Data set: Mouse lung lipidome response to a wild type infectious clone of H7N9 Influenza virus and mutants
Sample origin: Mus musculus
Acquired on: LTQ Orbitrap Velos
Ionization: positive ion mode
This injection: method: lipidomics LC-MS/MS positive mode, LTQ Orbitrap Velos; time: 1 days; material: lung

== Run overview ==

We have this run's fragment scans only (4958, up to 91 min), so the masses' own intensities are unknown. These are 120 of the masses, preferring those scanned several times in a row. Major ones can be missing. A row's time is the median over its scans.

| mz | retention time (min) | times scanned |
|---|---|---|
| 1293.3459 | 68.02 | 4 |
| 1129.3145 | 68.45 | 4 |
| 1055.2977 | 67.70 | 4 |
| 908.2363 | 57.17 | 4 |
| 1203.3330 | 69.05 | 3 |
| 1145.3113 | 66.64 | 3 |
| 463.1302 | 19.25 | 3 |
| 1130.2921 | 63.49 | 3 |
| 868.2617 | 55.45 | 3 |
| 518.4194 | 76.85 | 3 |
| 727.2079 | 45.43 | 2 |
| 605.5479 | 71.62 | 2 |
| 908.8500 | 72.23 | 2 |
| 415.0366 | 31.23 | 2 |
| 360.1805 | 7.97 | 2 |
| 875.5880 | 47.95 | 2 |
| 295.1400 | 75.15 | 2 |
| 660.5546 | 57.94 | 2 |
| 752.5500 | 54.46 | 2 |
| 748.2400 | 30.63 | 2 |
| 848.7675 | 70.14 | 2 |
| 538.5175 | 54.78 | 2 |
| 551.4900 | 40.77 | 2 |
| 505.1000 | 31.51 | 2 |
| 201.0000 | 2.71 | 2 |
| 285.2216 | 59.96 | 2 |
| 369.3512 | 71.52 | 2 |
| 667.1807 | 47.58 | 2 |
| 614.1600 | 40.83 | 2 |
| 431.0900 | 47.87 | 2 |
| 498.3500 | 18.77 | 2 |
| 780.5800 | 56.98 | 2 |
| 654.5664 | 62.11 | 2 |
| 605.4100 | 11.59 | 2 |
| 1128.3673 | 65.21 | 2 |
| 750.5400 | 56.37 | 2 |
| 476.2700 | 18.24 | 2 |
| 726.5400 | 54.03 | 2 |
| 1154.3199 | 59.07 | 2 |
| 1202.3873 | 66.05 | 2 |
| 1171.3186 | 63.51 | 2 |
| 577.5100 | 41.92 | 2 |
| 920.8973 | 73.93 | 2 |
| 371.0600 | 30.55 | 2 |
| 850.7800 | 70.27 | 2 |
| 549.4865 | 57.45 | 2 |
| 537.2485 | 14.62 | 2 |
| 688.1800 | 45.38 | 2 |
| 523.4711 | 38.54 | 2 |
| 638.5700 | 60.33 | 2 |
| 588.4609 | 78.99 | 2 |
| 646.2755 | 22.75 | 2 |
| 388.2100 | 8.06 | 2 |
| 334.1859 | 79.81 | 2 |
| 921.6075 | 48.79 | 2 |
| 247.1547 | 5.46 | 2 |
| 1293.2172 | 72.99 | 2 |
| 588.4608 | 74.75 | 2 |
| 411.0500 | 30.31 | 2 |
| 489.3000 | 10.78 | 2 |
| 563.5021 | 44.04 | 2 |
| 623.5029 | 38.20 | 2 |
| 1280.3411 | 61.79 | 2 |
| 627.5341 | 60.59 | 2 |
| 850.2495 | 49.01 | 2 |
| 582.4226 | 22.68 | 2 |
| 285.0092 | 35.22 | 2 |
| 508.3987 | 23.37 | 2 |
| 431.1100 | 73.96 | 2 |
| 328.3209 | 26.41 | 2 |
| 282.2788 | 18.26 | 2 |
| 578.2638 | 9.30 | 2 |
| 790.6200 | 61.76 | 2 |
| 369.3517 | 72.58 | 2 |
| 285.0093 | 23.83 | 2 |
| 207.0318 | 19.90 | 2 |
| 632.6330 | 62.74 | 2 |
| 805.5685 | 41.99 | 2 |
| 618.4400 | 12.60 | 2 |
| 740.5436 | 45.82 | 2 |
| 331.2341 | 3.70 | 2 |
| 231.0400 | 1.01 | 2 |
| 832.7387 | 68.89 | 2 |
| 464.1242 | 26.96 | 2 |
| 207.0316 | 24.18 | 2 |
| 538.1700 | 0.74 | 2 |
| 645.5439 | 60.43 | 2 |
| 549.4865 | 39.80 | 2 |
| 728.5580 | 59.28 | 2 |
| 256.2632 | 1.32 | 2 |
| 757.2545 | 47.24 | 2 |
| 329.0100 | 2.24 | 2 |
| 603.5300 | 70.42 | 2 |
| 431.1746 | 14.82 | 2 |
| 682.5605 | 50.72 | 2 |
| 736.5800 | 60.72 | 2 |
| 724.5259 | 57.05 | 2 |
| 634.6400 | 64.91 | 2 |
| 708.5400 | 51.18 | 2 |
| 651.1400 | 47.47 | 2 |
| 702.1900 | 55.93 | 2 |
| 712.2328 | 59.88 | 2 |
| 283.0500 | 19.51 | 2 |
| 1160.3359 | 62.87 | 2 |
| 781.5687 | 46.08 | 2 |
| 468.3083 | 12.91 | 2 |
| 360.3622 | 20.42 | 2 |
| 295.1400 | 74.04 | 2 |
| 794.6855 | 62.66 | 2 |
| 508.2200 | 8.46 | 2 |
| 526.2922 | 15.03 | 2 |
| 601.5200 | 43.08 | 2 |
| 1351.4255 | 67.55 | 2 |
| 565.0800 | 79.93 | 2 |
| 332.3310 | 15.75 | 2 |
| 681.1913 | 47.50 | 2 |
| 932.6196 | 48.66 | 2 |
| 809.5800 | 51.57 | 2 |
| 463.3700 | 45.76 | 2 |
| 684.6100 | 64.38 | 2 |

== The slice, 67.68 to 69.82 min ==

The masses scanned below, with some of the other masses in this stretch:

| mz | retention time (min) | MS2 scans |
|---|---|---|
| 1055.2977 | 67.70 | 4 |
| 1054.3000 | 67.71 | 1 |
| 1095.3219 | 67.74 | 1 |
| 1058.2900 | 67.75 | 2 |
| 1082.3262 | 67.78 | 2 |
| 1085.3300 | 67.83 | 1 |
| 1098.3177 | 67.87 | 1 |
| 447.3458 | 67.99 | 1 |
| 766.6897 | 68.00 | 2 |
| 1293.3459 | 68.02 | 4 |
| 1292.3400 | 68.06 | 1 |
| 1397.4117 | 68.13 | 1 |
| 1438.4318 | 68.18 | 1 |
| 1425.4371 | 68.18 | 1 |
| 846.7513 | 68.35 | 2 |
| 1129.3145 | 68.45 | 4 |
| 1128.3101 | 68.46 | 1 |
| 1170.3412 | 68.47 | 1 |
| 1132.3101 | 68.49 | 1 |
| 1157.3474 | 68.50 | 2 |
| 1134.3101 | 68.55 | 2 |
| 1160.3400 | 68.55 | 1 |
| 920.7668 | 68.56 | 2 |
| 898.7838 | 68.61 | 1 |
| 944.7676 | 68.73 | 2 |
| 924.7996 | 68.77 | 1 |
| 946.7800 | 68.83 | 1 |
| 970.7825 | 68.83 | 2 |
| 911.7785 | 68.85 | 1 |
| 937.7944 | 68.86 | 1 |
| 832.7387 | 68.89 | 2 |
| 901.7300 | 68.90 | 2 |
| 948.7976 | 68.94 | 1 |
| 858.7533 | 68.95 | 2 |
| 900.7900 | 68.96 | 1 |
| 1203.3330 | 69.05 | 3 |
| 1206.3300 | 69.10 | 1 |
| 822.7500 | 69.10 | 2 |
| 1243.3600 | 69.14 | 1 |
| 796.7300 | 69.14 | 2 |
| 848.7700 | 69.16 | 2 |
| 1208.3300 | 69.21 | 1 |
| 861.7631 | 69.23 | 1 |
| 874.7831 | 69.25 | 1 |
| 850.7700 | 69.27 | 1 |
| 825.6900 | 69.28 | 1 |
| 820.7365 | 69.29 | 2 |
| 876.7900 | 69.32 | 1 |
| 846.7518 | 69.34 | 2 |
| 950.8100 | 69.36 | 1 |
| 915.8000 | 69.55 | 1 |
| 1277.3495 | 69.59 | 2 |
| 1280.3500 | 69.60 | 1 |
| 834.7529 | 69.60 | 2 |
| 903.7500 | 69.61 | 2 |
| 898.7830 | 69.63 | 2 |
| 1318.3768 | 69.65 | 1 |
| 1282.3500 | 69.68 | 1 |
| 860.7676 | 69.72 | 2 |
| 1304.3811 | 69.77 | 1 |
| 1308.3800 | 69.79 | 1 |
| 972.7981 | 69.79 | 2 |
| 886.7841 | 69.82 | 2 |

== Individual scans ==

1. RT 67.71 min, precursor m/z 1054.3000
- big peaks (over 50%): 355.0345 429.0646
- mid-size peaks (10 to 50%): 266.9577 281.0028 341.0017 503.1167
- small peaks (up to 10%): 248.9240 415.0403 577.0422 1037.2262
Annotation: Likely siloxane background ion. A better scan would help confirm this.

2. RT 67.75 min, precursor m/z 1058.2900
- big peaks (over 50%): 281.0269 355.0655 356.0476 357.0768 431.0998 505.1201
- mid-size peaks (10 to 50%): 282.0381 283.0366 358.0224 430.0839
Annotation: Likely siloxane background ion. A better scan would help confirm this.

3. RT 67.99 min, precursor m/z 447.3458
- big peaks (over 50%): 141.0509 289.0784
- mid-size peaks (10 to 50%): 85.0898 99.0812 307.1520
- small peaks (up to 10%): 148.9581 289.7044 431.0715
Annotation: Tentative composition C28H47O4+. Some main peaks are unassigned, so the spectrum may be mixed.

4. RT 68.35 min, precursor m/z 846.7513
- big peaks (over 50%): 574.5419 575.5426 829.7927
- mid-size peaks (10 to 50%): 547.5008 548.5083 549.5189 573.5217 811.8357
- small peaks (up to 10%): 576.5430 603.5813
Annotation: Tentative composition C53H100NO6+.
Peak formulas, by exact mass: 575.5426 C38H71O3+; 574.5419 C34H72NO5+; 573.5217 C38H69O3+

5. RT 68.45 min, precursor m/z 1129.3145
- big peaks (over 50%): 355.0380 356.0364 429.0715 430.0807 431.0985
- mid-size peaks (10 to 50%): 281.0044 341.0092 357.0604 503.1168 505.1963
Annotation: Likely siloxane background ion. A better scan would help confirm this.

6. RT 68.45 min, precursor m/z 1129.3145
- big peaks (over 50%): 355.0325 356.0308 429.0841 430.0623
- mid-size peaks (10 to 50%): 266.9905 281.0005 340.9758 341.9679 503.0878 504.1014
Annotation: Likely siloxane background ion. A better scan would help confirm this.

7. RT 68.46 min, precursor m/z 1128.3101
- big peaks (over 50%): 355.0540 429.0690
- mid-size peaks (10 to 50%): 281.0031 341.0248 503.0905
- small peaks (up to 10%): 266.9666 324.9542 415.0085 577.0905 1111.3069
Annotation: Likely siloxane background ion. A better scan would help confirm this.

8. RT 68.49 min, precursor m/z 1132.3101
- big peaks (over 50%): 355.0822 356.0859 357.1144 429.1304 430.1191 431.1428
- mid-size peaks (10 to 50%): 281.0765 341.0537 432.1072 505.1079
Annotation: Likely siloxane background ion. A better scan would help confirm this.

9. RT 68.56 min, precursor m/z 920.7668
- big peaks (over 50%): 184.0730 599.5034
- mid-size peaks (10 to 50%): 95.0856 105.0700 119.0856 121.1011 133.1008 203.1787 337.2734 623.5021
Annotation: triacylglycerol; TG 56:8; C59H98O6; [M+NH4]+.
Peak formulas, by exact mass: 623.5021 C41H67O4+; 599.5034 C39H67O4+; 337.2734 C21H37O3+; 203.1787 C15H23+; 133.1008 C10H13+; 121.1011 C9H13+; 119.0856 C9H11+; 105.0700 C8H9+; 95.0856 C7H11+

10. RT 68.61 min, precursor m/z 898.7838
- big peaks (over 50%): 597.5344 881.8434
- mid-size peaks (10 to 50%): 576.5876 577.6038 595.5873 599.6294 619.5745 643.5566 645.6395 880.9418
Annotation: Tentative composition C57H104NO6+.

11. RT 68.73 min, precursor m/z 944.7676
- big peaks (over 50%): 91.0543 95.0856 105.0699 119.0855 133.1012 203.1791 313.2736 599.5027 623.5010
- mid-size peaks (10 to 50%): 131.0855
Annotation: Level 3: TG 58:10 | C61H98O6 | [M+NH4]+.
Peak formulas, by exact mass: 623.5010 C41H67O4+; 599.5027 C39H67O4+; 313.2736 C19H37O3+; 203.1791 C15H23+; 133.1012 C10H13+; 131.0855 C10H11+; 119.0855 C9H11+; 105.0699 C8H9+; 95.0856 C7H11+; 91.0543 C7H7+

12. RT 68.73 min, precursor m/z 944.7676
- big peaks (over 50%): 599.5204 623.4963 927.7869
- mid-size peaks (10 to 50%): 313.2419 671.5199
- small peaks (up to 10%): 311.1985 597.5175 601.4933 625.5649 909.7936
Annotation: Ion formula C61H102NO6+; adduct and structure open. A better scan would help confirm this.

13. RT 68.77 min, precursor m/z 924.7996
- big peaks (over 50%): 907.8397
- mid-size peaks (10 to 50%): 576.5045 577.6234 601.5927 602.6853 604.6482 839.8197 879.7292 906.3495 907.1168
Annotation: Tentative composition C59H106NO6+.

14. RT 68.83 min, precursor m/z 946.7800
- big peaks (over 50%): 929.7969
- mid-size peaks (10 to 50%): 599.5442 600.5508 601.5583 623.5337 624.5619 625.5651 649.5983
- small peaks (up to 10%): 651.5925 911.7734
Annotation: Tentative composition C61H104NO6+. A better scan would help confirm this.
Peak formulas, by exact mass: 651.5925 C41H79O5+; 624.5619 C46H72+•; 600.5508 C43H70N+; 599.5442 C43H69N+•

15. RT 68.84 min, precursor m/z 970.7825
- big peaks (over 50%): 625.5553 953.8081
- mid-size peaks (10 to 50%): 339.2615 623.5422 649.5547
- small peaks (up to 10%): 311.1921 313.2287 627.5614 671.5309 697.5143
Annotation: Tentative composition C63H104NO6+.
Peak formulas, by exact mass: 649.5547 C44H73O3+; 625.5553 C42H73O3+

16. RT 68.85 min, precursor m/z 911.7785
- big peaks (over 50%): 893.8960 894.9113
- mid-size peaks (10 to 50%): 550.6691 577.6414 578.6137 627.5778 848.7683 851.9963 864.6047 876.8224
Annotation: Tentative composition C57H103N2O6+. This ion alone may not settle the call.

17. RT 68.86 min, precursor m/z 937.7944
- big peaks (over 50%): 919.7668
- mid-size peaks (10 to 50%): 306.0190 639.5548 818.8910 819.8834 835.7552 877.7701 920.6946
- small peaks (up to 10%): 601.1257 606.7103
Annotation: Tentative composition C59H105N2O6+. This ion alone may not settle the call.

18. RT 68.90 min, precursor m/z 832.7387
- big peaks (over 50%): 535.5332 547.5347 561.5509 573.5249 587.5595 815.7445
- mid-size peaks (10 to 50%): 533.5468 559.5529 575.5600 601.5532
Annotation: Tentative composition C52H98NO6+. Class: Glycerolipids.
Peak formulas, by exact mass: 601.5532 C40H73O3+; 587.5595 C36H75O5+; 573.5249 C38H69O3+

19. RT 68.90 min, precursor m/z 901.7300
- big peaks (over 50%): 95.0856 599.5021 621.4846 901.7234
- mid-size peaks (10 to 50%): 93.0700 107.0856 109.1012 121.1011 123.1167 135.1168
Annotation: Tentative composition C59H97O6+.
Peak formulas, by exact mass: 901.7234 C59H97O6+ (precursor); 599.5021 C39H67O4+; 135.1168 C10H15+; 123.1167 C9H15+; 121.1011 C9H13+; 109.1012 C8H13+; 107.0856 C8H11+; 95.0856 C7H11+; 93.0700 C7H9+

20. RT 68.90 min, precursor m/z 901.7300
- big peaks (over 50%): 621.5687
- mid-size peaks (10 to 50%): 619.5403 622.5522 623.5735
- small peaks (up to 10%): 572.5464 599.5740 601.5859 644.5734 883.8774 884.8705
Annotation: Tentative composition C59H97O6+. A better scan would help confirm this.

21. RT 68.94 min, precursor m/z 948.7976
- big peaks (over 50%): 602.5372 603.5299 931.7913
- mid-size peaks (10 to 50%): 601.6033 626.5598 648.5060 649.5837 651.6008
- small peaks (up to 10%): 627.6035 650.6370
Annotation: Tentative composition C61H106NO6+.

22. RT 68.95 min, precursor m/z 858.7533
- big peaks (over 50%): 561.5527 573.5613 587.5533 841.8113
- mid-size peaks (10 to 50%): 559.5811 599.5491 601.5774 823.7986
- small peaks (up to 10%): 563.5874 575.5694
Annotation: Tentative composition C54H100NO6+.

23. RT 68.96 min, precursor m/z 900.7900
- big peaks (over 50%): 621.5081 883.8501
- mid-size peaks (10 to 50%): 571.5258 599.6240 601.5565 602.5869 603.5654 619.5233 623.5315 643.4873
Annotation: Tentative composition C57H104NO6+. What was isolated is the M+2 isotope of that ion.

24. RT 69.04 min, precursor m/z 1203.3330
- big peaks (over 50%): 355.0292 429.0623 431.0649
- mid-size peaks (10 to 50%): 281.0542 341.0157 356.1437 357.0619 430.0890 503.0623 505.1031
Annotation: Likely siloxane background ion. A better scan would help confirm this.

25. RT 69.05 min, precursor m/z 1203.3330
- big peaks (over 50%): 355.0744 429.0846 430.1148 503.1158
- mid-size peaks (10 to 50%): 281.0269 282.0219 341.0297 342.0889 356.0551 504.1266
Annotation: Likely siloxane background ion. A better scan would help confirm this.

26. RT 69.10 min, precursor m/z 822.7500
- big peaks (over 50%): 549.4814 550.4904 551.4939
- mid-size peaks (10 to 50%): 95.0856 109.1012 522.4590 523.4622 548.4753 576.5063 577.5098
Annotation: Ion formula C51H100NO6+; adduct and structure open.

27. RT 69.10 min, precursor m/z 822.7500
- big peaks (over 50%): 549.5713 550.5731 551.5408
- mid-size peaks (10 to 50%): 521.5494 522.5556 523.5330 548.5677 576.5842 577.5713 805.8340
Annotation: Ion formula C51H100NO6+; adduct and structure open. A better scan would help confirm this.

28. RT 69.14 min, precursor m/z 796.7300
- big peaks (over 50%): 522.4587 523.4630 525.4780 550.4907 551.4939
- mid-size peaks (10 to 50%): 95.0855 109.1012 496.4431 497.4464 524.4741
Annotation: Low-mass fragments fit 109.1012 C8H13+, 95.0855 C7H11+.

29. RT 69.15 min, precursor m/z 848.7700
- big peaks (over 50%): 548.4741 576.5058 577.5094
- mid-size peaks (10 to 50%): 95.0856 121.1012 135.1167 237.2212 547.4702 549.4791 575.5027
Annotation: Ion formula C53H102NO6+; adduct and structure open.

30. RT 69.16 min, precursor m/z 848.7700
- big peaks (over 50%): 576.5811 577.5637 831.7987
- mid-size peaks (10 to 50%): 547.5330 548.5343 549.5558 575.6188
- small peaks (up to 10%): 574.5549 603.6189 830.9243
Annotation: Ion formula C53H102NO6+; adduct and structure open. A better scan would help confirm this.

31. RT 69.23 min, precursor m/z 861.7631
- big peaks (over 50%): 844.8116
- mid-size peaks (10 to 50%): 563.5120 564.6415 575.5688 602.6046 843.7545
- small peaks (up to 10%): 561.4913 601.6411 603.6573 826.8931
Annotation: Tentative composition C53H101N2O6+. This ion alone may not settle the call.

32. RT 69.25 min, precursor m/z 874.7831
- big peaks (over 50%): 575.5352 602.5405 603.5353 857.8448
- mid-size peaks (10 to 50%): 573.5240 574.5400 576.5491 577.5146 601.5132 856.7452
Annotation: Tentative composition C55H104NO6+.

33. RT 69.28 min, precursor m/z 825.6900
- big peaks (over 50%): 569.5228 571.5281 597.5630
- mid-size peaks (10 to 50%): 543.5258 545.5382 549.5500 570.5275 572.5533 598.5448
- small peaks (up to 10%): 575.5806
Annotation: Tentative composition C51H94NaO6+. A better scan would help confirm this.

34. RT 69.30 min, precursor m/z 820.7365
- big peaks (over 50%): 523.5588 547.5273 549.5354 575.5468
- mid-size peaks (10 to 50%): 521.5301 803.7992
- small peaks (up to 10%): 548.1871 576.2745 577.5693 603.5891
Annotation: Tentative composition C51H98NO6+. A better scan would help confirm this.

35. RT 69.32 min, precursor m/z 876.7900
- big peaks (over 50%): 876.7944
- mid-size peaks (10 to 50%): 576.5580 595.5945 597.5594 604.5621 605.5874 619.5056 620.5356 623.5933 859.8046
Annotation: Tentative composition C55H104NO6+. What was isolated is the M+2 isotope of that ion.

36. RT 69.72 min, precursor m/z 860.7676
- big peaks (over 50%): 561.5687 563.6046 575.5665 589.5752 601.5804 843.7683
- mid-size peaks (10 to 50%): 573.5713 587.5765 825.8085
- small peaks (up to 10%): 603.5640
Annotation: Tentative composition C54H102NO6+.

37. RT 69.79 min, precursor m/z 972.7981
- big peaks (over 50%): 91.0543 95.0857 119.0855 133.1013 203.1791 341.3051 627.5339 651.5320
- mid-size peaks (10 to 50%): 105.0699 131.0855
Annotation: C63H106NO6+; most likely C63H102O6 as [M+NH4]+. No structure assigned. Class: Glycerolipids.
Peak formulas, by exact mass: 651.5320 C43H71O4+; 627.5339 C41H71O4+; 341.3051 C21H41O3+; 203.1791 C15H23+; 133.1013 C10H13+; 131.0855 C10H11+; 119.0855 C9H11+; 105.0699 C8H9+; 95.0857 C7H11+; 91.0543 C7H7+

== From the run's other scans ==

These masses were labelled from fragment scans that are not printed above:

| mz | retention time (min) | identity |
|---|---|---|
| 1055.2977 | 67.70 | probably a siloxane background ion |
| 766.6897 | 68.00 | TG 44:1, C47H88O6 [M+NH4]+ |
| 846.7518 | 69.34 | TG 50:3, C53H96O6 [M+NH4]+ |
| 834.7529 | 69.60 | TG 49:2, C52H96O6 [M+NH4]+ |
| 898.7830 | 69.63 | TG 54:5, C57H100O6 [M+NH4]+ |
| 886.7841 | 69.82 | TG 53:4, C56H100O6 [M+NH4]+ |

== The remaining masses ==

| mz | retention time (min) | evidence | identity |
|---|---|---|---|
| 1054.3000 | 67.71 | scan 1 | probably a siloxane background ion |
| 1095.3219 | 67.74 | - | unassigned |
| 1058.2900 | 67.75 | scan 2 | probably a siloxane background ion |
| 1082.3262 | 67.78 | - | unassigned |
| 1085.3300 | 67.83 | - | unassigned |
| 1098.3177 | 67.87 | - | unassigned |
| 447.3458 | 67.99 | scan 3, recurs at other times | tentatively C28H47O4+ (the spectrum may be mixed) (perhaps background, or a peak's tail) |
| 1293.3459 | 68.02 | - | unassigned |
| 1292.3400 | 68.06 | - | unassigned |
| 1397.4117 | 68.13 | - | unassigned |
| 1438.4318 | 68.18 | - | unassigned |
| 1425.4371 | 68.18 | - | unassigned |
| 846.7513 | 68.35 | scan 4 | tentatively C53H100NO6+ |
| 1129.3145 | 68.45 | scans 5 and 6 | probably a siloxane background ion |
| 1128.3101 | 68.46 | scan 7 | probably a siloxane background ion |
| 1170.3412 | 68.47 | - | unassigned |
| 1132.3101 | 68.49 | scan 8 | probably a siloxane background ion |
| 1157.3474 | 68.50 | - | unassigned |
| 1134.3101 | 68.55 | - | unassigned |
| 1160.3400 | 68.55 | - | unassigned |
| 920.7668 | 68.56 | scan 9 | TG 56:8, C59H98O6 [M+NH4]+ |
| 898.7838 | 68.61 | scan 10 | tentatively C57H104NO6+ |
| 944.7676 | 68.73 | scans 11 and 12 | TG 58:10, C61H98O6 [M+NH4]+ |
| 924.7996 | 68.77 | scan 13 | tentatively C59H106NO6+ |
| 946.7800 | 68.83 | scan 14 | tentatively C61H104NO6+ |
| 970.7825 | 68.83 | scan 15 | tentatively C63H104NO6+ |
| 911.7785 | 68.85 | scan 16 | tentatively C57H103N2O6+ |
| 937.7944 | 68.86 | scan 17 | tentatively C59H105N2O6+ |
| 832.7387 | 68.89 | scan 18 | tentatively C52H98NO6+ |
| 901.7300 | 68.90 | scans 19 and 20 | tentatively C59H97O6+ |
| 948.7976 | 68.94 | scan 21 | tentatively C61H106NO6+ |
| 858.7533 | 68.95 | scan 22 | tentatively C54H100NO6+ |
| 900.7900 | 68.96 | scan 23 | perhaps an isotope peak of C57H104NO6+ |
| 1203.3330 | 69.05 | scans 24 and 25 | probably a siloxane background ion |
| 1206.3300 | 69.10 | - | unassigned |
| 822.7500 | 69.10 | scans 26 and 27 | probably C51H100NO6+ |
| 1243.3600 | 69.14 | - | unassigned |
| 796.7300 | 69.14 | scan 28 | unassigned |
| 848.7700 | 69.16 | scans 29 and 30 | probably C53H102NO6+ |
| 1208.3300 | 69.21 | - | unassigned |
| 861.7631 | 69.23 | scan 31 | tentatively C53H101N2O6+ |
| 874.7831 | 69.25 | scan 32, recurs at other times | tentatively C55H104NO6+ (perhaps background, or a peak's tail) |
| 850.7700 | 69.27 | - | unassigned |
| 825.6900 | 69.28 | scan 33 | tentatively C51H94NaO6+ |
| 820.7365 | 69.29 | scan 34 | tentatively C51H98NO6+ |
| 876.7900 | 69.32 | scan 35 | perhaps an isotope peak of C55H104NO6+ |
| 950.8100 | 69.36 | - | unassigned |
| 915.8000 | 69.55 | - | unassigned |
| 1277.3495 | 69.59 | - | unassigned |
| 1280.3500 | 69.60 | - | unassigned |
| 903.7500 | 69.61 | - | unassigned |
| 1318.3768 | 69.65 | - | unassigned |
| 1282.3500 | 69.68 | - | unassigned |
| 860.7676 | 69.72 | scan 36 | tentatively C54H102NO6+ |
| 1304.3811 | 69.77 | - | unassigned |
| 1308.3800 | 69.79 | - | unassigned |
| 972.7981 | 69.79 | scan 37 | probably C63H102O6 [M+NH4]+ |